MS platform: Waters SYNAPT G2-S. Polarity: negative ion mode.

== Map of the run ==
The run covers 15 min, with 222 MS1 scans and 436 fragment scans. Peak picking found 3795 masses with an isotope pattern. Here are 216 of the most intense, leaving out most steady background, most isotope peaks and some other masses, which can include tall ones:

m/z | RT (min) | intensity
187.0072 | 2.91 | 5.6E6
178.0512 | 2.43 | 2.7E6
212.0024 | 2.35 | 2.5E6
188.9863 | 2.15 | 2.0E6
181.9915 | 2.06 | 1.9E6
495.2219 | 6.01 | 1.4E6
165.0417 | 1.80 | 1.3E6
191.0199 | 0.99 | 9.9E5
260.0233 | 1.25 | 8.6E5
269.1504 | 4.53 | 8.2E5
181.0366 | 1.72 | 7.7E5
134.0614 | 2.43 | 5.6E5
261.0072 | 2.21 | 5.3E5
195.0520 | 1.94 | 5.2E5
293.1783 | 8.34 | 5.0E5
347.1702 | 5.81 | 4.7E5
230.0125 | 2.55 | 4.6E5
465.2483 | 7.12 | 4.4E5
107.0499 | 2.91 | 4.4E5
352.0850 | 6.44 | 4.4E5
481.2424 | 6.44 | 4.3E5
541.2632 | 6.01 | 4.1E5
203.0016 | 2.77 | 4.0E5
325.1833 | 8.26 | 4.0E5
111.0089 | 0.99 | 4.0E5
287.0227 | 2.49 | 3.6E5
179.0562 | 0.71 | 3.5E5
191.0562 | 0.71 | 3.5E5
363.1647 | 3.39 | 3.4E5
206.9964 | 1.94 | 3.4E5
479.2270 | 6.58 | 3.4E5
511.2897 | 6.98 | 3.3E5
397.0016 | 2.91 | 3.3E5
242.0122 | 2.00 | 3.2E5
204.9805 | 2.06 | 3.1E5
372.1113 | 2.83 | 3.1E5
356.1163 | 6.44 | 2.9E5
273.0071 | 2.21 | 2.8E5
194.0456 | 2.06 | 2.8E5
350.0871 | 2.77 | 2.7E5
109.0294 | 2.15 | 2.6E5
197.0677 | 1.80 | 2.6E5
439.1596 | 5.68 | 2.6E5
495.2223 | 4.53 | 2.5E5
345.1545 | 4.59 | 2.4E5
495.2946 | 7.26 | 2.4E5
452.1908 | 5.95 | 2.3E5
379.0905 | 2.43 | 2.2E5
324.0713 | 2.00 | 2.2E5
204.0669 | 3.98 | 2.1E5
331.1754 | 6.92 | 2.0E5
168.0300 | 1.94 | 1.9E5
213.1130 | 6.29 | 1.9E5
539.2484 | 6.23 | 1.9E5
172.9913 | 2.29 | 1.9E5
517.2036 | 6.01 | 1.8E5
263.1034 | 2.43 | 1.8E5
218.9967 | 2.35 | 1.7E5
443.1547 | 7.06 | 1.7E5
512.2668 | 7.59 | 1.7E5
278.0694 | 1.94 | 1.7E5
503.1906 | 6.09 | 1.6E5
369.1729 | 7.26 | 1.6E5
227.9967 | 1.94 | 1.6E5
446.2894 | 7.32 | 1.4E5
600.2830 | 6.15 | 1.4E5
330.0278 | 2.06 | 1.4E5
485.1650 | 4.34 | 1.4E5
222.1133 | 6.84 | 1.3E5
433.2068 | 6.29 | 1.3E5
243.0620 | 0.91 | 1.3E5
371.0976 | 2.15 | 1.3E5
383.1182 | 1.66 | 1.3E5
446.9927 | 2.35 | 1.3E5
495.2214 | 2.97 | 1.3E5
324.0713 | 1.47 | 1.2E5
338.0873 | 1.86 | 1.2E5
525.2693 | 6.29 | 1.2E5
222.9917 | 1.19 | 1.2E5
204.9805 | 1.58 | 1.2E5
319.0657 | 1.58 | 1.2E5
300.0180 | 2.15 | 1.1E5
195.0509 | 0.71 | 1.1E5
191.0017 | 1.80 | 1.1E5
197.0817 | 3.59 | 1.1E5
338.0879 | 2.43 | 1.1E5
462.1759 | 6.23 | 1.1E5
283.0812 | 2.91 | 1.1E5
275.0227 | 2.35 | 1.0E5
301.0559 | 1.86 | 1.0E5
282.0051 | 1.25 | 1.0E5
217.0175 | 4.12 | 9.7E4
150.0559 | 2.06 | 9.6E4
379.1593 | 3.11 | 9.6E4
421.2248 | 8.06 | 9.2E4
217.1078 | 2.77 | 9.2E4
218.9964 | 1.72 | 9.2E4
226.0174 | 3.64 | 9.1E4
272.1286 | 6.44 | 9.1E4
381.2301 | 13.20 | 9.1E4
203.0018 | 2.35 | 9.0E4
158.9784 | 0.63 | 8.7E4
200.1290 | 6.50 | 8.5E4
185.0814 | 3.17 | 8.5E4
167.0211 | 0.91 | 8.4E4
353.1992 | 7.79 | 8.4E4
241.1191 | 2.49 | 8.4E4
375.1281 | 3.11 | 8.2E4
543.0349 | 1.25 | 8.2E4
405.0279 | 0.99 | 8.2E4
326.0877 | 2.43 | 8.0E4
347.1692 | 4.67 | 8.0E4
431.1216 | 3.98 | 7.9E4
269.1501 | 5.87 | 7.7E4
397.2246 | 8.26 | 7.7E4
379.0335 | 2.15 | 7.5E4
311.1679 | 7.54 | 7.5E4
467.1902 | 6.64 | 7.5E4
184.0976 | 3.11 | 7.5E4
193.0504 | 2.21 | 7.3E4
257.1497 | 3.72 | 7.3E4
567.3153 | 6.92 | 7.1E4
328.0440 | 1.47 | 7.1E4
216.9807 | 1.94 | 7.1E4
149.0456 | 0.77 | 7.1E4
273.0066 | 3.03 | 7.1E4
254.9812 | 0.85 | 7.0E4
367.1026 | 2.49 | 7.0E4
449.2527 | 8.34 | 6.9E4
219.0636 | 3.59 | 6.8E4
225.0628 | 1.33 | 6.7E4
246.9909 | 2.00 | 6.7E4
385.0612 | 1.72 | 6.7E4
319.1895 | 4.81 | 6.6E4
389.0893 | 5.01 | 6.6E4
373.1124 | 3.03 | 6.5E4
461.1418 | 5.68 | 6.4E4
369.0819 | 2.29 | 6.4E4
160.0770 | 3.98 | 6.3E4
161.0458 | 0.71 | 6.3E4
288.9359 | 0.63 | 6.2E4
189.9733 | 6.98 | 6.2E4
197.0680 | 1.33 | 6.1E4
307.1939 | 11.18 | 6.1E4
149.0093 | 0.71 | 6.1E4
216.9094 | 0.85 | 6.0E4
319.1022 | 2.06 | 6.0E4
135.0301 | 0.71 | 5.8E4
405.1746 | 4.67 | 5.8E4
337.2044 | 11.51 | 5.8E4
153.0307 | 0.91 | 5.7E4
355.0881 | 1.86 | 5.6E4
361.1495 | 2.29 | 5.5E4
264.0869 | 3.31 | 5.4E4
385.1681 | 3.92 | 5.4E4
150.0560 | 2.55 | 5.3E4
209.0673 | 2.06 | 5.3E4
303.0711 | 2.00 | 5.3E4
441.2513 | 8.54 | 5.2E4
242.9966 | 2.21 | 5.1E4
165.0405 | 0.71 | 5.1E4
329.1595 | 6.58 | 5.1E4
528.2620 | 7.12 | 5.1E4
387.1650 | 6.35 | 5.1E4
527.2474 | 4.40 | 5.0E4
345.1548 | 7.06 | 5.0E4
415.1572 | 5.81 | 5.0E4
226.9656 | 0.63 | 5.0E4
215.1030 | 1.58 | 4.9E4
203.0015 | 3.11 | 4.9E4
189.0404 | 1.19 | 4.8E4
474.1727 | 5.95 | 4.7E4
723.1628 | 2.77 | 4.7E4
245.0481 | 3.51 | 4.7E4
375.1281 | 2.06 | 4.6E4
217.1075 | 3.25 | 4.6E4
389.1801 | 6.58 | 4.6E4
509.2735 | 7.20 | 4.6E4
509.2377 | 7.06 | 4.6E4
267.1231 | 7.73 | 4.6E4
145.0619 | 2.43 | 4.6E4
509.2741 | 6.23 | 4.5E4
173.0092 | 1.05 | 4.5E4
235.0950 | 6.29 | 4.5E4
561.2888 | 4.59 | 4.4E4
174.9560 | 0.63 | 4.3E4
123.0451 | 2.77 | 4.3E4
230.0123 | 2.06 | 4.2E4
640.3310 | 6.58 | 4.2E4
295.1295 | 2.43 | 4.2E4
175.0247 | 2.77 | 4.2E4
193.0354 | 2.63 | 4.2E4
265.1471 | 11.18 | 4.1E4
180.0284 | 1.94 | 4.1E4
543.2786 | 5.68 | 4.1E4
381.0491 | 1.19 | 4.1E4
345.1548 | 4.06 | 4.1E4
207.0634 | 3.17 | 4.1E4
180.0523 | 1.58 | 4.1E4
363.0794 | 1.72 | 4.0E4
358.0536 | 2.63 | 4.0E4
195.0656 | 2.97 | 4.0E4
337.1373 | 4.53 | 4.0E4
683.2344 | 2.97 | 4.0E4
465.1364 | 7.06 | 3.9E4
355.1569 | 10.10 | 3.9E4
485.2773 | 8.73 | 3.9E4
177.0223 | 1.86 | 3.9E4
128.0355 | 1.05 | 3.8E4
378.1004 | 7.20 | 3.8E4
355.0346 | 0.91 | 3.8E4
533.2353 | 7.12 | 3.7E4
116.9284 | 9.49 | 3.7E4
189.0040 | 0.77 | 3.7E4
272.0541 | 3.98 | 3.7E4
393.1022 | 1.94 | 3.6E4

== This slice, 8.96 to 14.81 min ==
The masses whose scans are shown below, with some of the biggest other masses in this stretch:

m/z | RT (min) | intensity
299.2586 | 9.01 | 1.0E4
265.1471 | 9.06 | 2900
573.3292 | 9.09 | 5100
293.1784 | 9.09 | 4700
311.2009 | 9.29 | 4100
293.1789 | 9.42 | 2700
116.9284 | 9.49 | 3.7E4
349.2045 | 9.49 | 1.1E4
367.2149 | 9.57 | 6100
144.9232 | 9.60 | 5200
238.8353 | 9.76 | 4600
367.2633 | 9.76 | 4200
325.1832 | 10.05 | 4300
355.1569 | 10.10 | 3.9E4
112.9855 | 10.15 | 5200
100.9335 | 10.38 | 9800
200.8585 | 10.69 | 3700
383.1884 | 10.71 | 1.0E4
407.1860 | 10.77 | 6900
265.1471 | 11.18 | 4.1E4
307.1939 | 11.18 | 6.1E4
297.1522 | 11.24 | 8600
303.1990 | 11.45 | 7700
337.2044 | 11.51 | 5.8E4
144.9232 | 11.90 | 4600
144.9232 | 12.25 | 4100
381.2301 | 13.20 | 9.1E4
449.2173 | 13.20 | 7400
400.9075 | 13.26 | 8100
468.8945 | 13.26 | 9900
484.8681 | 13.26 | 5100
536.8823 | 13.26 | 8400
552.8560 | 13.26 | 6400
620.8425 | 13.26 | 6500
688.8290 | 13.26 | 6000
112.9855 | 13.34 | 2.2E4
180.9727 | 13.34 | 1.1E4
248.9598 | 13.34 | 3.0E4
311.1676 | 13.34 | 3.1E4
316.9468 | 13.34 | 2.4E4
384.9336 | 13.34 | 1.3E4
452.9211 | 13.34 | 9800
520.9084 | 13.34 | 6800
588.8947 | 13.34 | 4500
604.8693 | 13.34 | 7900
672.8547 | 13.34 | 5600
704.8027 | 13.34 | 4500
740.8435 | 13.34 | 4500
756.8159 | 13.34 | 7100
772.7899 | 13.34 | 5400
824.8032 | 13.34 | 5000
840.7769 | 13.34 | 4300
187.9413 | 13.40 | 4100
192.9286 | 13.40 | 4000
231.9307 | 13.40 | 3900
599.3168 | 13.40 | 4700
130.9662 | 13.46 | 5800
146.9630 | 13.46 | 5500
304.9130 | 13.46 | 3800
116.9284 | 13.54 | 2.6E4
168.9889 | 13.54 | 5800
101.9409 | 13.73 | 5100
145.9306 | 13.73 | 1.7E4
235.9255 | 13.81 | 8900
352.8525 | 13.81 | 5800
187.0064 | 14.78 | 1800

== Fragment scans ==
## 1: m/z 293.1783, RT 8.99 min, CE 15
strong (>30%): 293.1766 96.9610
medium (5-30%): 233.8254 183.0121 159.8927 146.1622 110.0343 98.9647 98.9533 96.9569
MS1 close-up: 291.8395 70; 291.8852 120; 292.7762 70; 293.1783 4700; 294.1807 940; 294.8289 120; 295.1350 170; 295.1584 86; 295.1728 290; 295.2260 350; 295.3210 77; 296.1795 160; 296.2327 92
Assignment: Best ion formula, uncertain: C14H29O4S-.

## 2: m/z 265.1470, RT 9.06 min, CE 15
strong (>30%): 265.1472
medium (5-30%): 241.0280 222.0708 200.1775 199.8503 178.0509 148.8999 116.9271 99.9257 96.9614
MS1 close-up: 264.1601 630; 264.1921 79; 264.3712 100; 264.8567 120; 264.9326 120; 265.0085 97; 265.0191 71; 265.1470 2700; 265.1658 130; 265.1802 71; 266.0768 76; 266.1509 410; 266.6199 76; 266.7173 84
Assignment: Best ion formula, uncertain: C12H25O4S-. This scan alone may not settle the call.

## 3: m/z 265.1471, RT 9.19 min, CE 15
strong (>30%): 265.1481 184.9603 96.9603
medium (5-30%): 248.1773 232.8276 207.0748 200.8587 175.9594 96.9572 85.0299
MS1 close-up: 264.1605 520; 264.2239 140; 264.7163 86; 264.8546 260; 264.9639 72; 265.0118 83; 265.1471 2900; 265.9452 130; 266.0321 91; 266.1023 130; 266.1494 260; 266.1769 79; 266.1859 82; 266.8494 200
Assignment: Best ion formula, uncertain: C12H25O4S-. This scan alone may not settle the call. Some main peaks are unassigned, so the spectrum may be mixed.

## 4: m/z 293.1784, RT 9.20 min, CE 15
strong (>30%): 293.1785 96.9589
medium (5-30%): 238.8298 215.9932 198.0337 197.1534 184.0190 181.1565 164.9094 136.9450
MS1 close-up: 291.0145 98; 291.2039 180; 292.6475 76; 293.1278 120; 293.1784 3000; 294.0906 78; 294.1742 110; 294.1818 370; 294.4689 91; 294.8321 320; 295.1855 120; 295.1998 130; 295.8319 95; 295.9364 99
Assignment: Best ion formula, uncertain: C14H29O4S-.

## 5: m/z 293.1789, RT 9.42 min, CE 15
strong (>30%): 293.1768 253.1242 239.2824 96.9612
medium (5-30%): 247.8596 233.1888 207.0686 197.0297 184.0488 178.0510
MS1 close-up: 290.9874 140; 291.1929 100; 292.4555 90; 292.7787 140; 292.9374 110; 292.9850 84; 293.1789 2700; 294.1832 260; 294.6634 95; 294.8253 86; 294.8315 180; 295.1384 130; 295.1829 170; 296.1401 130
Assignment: C14H29O4S-; most likely C14H30O4S as [M-H]-. No structure assigned. Some main peaks are unassigned, so the spectrum may be mixed.

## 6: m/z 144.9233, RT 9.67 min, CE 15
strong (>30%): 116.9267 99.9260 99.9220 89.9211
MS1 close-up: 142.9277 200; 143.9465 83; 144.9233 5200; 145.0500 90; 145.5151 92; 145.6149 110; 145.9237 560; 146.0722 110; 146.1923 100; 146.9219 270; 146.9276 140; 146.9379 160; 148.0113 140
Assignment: Likely metal adduct ion. This scan alone may not settle the call. Estimated probability 0.76.

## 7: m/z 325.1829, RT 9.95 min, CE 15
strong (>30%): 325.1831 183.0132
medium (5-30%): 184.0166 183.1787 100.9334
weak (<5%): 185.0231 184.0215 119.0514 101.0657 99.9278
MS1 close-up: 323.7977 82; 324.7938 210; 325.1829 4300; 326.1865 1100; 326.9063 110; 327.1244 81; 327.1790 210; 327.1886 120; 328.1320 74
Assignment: Likely iron adduct ion: FeC12H33N2O4-. Estimated probability 0.54.

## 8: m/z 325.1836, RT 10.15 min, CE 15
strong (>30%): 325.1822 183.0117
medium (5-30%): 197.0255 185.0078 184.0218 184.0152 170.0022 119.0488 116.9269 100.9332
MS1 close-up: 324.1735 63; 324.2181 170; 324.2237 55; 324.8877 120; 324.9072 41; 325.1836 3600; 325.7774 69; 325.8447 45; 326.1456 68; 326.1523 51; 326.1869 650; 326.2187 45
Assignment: C18H29O3S-; most likely C18H30O3S as [M-H]-. No structure assigned.

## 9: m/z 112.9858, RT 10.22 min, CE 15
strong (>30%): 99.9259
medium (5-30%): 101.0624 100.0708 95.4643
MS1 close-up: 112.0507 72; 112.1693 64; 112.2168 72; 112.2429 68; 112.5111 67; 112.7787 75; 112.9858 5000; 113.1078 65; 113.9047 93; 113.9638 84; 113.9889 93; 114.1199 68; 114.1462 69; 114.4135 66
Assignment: Likely inorganic or metal-containing ion. Estimated probability 0.80.

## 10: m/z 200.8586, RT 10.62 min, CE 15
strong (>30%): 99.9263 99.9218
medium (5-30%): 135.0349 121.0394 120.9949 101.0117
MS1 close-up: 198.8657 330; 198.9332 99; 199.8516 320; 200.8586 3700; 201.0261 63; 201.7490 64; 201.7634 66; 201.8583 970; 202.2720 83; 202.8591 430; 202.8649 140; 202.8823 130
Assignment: Likely inorganic or metal-containing ion. This scan alone may not settle the call. Estimated probability 0.78.

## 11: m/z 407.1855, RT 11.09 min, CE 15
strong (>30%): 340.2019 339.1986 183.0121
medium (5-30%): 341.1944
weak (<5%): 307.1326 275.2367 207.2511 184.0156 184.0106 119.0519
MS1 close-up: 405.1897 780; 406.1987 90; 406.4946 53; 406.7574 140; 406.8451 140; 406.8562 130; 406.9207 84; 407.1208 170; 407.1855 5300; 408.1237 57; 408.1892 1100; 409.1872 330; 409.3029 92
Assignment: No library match. Ranked ion formulas (unconfirmed): C17H31N2O7S- 0.18.

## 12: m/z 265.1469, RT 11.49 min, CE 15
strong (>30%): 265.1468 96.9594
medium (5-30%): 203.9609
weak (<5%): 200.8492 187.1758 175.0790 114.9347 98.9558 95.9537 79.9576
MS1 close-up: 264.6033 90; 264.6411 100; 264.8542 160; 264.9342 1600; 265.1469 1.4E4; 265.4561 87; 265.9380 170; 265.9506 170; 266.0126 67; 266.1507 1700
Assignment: Best ion formula, uncertain: C12H25O4S-. This scan alone may not settle the call. Estimated probability 0.88.
Assigned peaks:
265.1468: C12H25O4S- (precursor)
175.0790: C8H15O2S- (loss of C4H10O2)
96.9594: HO4S-
Chance of each structure for C12H26O4S [M-H]-:
Dodecyl sulfate, CCCCCCCCCCCCOS(=O)(=O)O, p=0.21
dodecan-4-yl hydrogen sulfate, CCCCCCCCC(CCC)OS(=O)(=O)O, p=0.03
dodecan-5-yl hydrogen sulfate, CCCCCCCC(CCCC)OS(=O)(=O)O, p=0.03
none of these, p=0.73

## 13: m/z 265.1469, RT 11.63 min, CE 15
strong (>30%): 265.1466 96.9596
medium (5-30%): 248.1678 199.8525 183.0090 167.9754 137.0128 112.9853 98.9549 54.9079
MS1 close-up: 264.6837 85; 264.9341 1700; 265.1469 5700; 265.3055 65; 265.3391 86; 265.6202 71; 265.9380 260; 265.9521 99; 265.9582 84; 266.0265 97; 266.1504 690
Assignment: Best ion formula, uncertain: C12H25O4S-. This scan alone may not settle the call.

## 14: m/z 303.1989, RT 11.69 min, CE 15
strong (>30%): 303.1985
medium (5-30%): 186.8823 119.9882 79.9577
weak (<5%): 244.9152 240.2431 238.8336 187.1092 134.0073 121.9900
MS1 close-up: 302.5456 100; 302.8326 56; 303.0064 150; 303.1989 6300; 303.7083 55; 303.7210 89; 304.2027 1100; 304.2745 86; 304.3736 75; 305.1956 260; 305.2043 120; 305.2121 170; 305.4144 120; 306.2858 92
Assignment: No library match. Ranked ion formulas (unconfirmed): C16H31O3S- 0.09.

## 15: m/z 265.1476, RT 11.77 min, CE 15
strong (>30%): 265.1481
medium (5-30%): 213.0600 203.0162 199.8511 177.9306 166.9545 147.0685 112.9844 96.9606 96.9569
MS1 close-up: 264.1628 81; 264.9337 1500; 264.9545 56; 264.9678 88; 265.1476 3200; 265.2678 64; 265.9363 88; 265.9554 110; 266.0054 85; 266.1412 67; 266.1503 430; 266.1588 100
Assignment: Best ion formula, uncertain: C12H25O4S-. This spectrum alone may not be enough to confirm it.

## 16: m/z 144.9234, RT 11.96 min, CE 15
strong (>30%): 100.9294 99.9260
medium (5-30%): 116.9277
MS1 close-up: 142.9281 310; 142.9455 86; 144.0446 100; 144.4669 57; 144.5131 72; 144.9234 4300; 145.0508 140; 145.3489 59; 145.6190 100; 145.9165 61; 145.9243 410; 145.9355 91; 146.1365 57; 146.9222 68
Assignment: Likely metal adduct ion. Estimated probability 0.77.

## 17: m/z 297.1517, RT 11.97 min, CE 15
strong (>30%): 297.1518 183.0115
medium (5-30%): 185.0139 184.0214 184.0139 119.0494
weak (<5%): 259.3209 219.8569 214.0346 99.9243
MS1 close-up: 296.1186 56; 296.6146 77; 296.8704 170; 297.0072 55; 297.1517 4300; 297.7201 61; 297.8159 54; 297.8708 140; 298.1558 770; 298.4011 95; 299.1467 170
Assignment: C16H25O3S-; most likely C16H26O3S as [M-H]-. No structure assigned. Estimated probability 0.92. Likely class: Benzene and substituted derivatives. This scan alone may not settle the call.
Assigned peaks:
297.1518: C16H25O3S- (precursor)
183.0115: C8H7O3S-
119.0494: C8H7O-
Chance of each structure for C16H26O3S [M-H]-:
4-decan-5-ylbenzenesulfonic acid, CCCCCC(CCCC)c1ccc(S(=O)(=O)O)cc1, p=0.12
4-decan-3-ylbenzenesulfonic acid, CCCCCCCC(CC)c1ccc(S(=O)(=O)O)cc1, p=0.04
C10-LAS, CCCCCCC(CCC)c1ccc(S(=O)(=O)O)cc1, p=0.03
none of these, p=0.81

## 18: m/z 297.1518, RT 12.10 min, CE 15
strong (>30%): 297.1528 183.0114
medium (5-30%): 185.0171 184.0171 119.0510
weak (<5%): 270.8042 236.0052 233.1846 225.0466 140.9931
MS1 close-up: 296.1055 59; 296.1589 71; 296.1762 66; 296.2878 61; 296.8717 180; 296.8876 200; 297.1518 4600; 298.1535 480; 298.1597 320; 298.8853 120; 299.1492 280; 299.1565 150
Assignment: C16H25O3S-; most likely C16H26O3S as [M-H]-. No structure assigned. This scan alone may not settle the call. Estimated probability 0.92.
Assigned peaks:
297.1528: C16H25O3S- (precursor)
183.0114: C8H7O3S-
119.0510: C8H7O-
Chance of each structure for C16H26O3S [M-H]-:
4-decan-5-ylbenzenesulfonic acid, CCCCCC(CCCC)c1ccc(S(=O)(=O)O)cc1, p=0.12
4-decan-3-ylbenzenesulfonic acid, CCCCCCCC(CC)c1ccc(S(=O)(=O)O)cc1, p=0.04
C10-LAS, CCCCCCC(CCC)c1ccc(S(=O)(=O)O)cc1, p=0.03
none of these, p=0.81

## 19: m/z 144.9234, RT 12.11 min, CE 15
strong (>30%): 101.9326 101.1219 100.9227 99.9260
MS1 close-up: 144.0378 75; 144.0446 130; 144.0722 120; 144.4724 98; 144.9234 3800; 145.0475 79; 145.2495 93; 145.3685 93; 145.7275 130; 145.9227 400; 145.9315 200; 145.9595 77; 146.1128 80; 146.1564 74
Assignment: Likely metal adduct ion. This scan alone may not settle the call. Estimated probability 0.76.

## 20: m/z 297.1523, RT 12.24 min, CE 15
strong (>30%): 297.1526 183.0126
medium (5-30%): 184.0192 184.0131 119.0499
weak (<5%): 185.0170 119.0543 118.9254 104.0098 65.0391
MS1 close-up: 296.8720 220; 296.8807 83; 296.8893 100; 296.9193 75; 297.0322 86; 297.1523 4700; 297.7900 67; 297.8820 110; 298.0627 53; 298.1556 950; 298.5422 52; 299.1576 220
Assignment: C16H25O3S-; most likely C16H26O3S as [M-H]-. No structure assigned. Estimated probability 0.94.
Assigned peaks:
297.1526: C16H25O3S- (precursor)
183.0126: C8H7O3S-
119.0543: C5H11OS-
119.0499: C8H7O-
Chance of each structure for C16H26O3S [M-H]-:
4-decan-3-ylbenzenesulfonic acid, CCCCCCCC(CC)c1ccc(S(=O)(=O)O)cc1, p=0.18
4-decan-2-ylbenzenesulfonic acid, CCCCCCCCC(C)c1ccc(S(=O)(=O)O)cc1, p=0.07
4-decylbenzenesulfonic acid, CCCCCCCCCCc1ccc(S(=O)(=O)O)cc1, p=0.05
4-decan-5-ylbenzenesulfonic acid, CCCCCC(CCCC)c1ccc(S(=O)(=O)O)cc1, p=0.04
C10-LAS, CCCCCCC(CCC)c1ccc(S(=O)(=O)O)cc1, p=0.04
none of these, p=0.62

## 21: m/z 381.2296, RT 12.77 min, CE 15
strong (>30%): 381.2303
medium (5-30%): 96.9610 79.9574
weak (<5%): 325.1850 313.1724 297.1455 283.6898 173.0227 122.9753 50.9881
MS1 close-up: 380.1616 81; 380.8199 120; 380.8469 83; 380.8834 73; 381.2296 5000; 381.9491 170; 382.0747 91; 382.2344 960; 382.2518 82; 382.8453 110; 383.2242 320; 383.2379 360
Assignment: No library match. Ranked ion formulas (unconfirmed): C18H37O6S- 0.11.

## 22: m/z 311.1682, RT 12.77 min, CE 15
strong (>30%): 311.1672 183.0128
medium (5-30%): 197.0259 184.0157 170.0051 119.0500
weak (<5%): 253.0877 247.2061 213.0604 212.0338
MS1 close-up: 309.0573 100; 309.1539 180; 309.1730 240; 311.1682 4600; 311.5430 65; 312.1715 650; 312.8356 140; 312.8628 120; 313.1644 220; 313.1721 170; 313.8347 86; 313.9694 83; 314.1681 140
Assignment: C17H27O3S-; most likely C17H28O3S as [M-H]-. No structure assigned. Estimated probability 0.92. Likely class: Benzene and substituted derivatives. This scan alone may not settle the call.
Assigned peaks:
311.1672: C17H27O3S- (precursor)
247.2061: C17H27O- (loss of O2S)
183.0128: C8H7O3S-
119.0500: C8H7O-
Chance of each structure for C17H28O3S [M-H]-:
4-undecylbenzenesulfonic acid, CCCCCCCCCCCc1ccc(S(=O)(=O)O)cc1, p=0.35
4-undecan-3-ylbenzenesulfonic acid, CCCCCCCCC(CC)c1ccc(S(=O)(=O)O)cc1, p=0.03
none of these, p=0.62

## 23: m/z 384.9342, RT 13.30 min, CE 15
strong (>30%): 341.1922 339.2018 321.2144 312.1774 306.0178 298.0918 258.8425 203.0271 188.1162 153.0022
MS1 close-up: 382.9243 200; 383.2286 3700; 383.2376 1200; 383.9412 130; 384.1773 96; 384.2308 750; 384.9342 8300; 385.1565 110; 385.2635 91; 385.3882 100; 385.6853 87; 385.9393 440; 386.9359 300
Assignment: Likely inorganic or metal-containing ion. This scan alone may not settle the call. Estimated probability 0.78.

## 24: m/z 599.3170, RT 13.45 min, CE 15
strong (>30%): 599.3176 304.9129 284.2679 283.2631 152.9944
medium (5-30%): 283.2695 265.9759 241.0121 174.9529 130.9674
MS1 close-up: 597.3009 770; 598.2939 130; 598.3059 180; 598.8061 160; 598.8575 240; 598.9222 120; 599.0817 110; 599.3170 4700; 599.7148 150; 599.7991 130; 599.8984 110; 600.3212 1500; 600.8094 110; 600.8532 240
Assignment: LPI 18:0, C27H53O12P, [M-H]-; lysophosphatidylinositol by its class-specific fragments.
Assigned peaks:
599.3176: C27H52O12P- (precursor)
283.2631: C18H35O2-
241.0121: C6H10O8P-

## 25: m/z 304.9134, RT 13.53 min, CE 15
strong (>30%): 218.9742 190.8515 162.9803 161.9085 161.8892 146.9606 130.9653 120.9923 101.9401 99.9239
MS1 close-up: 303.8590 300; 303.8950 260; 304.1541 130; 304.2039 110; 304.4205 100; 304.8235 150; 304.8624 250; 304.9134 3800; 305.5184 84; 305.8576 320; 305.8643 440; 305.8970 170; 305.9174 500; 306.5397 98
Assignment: Likely inorganic or metal-containing ion. This scan alone may not settle the call. Estimated probability 0.78.

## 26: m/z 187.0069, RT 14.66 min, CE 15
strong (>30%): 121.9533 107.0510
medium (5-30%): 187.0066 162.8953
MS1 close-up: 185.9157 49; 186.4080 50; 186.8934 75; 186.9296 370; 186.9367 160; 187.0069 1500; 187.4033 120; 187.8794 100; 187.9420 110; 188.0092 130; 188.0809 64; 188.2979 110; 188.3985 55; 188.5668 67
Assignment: C7H7O4S-; most likely C7H8O4S as [M-H]-. No structure assigned. Estimated probability 0.90.
Assigned peaks:
187.0066: C7H7O4S- (precursor)
107.0510: C7H7O- (loss of SO3)
Chance of each structure for C7H8O4S [M-H]-:
p-Cresol sulfate, Cc1ccc(OS(=O)(=O)O)cc1, p=0.37
o-cresol sulfate, Cc1ccccc1OS(=O)(=O)O, p=0.09
none of these, p=0.54

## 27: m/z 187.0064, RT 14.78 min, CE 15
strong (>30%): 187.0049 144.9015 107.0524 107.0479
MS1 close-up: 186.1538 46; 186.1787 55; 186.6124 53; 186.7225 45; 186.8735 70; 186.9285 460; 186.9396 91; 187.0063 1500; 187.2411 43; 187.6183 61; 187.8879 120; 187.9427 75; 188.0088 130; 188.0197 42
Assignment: Best ion formula, uncertain: C7H7O4S-. This scan alone may not settle the call. Some main peaks are unassigned, so the spectrum may be mixed.

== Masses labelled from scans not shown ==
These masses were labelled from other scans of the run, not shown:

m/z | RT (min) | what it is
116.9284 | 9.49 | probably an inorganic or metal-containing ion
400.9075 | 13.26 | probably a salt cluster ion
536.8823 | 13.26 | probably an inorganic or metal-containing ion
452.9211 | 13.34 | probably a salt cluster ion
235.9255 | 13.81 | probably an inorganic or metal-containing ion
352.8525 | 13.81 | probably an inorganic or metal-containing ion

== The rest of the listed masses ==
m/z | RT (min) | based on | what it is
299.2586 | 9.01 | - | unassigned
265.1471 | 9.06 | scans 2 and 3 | tentatively C12H25O4S-
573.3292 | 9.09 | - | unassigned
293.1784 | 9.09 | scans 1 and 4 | tentatively C14H29O4S-
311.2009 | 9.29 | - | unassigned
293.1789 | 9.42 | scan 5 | probably C14H30O4S [M-H]- (the spectrum may be mixed)
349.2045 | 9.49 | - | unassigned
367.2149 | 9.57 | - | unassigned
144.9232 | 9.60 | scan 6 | probably a metal adduct ion
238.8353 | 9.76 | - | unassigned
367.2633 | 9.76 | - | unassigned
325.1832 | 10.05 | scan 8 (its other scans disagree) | probably C18H30O3S [M-H]-
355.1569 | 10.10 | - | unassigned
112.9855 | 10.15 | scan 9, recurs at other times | probably an inorganic or metal-containing ion (perhaps background, or a peak's tail)
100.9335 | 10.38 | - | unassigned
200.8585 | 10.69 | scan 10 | probably an inorganic or metal-containing ion
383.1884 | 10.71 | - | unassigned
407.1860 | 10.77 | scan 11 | unassigned
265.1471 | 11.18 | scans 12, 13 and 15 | tentatively C12H25O4S-
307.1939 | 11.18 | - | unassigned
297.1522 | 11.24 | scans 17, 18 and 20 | probably C16H26O3S [M-H]-
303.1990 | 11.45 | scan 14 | unassigned
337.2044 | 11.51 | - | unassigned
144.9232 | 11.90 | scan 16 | probably a metal adduct ion
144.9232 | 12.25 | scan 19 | probably a metal adduct ion
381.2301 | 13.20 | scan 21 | unassigned
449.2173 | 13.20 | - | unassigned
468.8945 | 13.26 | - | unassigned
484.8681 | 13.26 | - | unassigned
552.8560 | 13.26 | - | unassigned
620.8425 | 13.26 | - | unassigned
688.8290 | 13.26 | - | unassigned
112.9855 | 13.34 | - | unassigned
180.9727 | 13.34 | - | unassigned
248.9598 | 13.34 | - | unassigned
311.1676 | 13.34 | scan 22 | probably C17H28O3S [M-H]-
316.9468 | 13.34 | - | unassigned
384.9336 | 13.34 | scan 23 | probably an inorganic or metal-containing ion
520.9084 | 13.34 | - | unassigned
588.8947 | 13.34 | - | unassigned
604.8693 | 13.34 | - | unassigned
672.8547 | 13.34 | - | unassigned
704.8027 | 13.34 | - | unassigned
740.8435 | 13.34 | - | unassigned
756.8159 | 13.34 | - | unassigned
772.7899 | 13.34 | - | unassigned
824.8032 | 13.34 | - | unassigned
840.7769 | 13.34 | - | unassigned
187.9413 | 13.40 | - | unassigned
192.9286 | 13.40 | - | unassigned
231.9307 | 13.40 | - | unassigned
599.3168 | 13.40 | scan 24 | LPI 18:0, C27H53O12P [M-H]-
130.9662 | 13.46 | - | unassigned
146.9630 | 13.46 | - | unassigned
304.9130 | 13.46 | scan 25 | probably an inorganic or metal-containing ion
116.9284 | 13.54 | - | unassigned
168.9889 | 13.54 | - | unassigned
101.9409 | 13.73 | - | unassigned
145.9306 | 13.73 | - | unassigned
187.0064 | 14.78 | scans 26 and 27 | probably C7H8O4S [M-H]-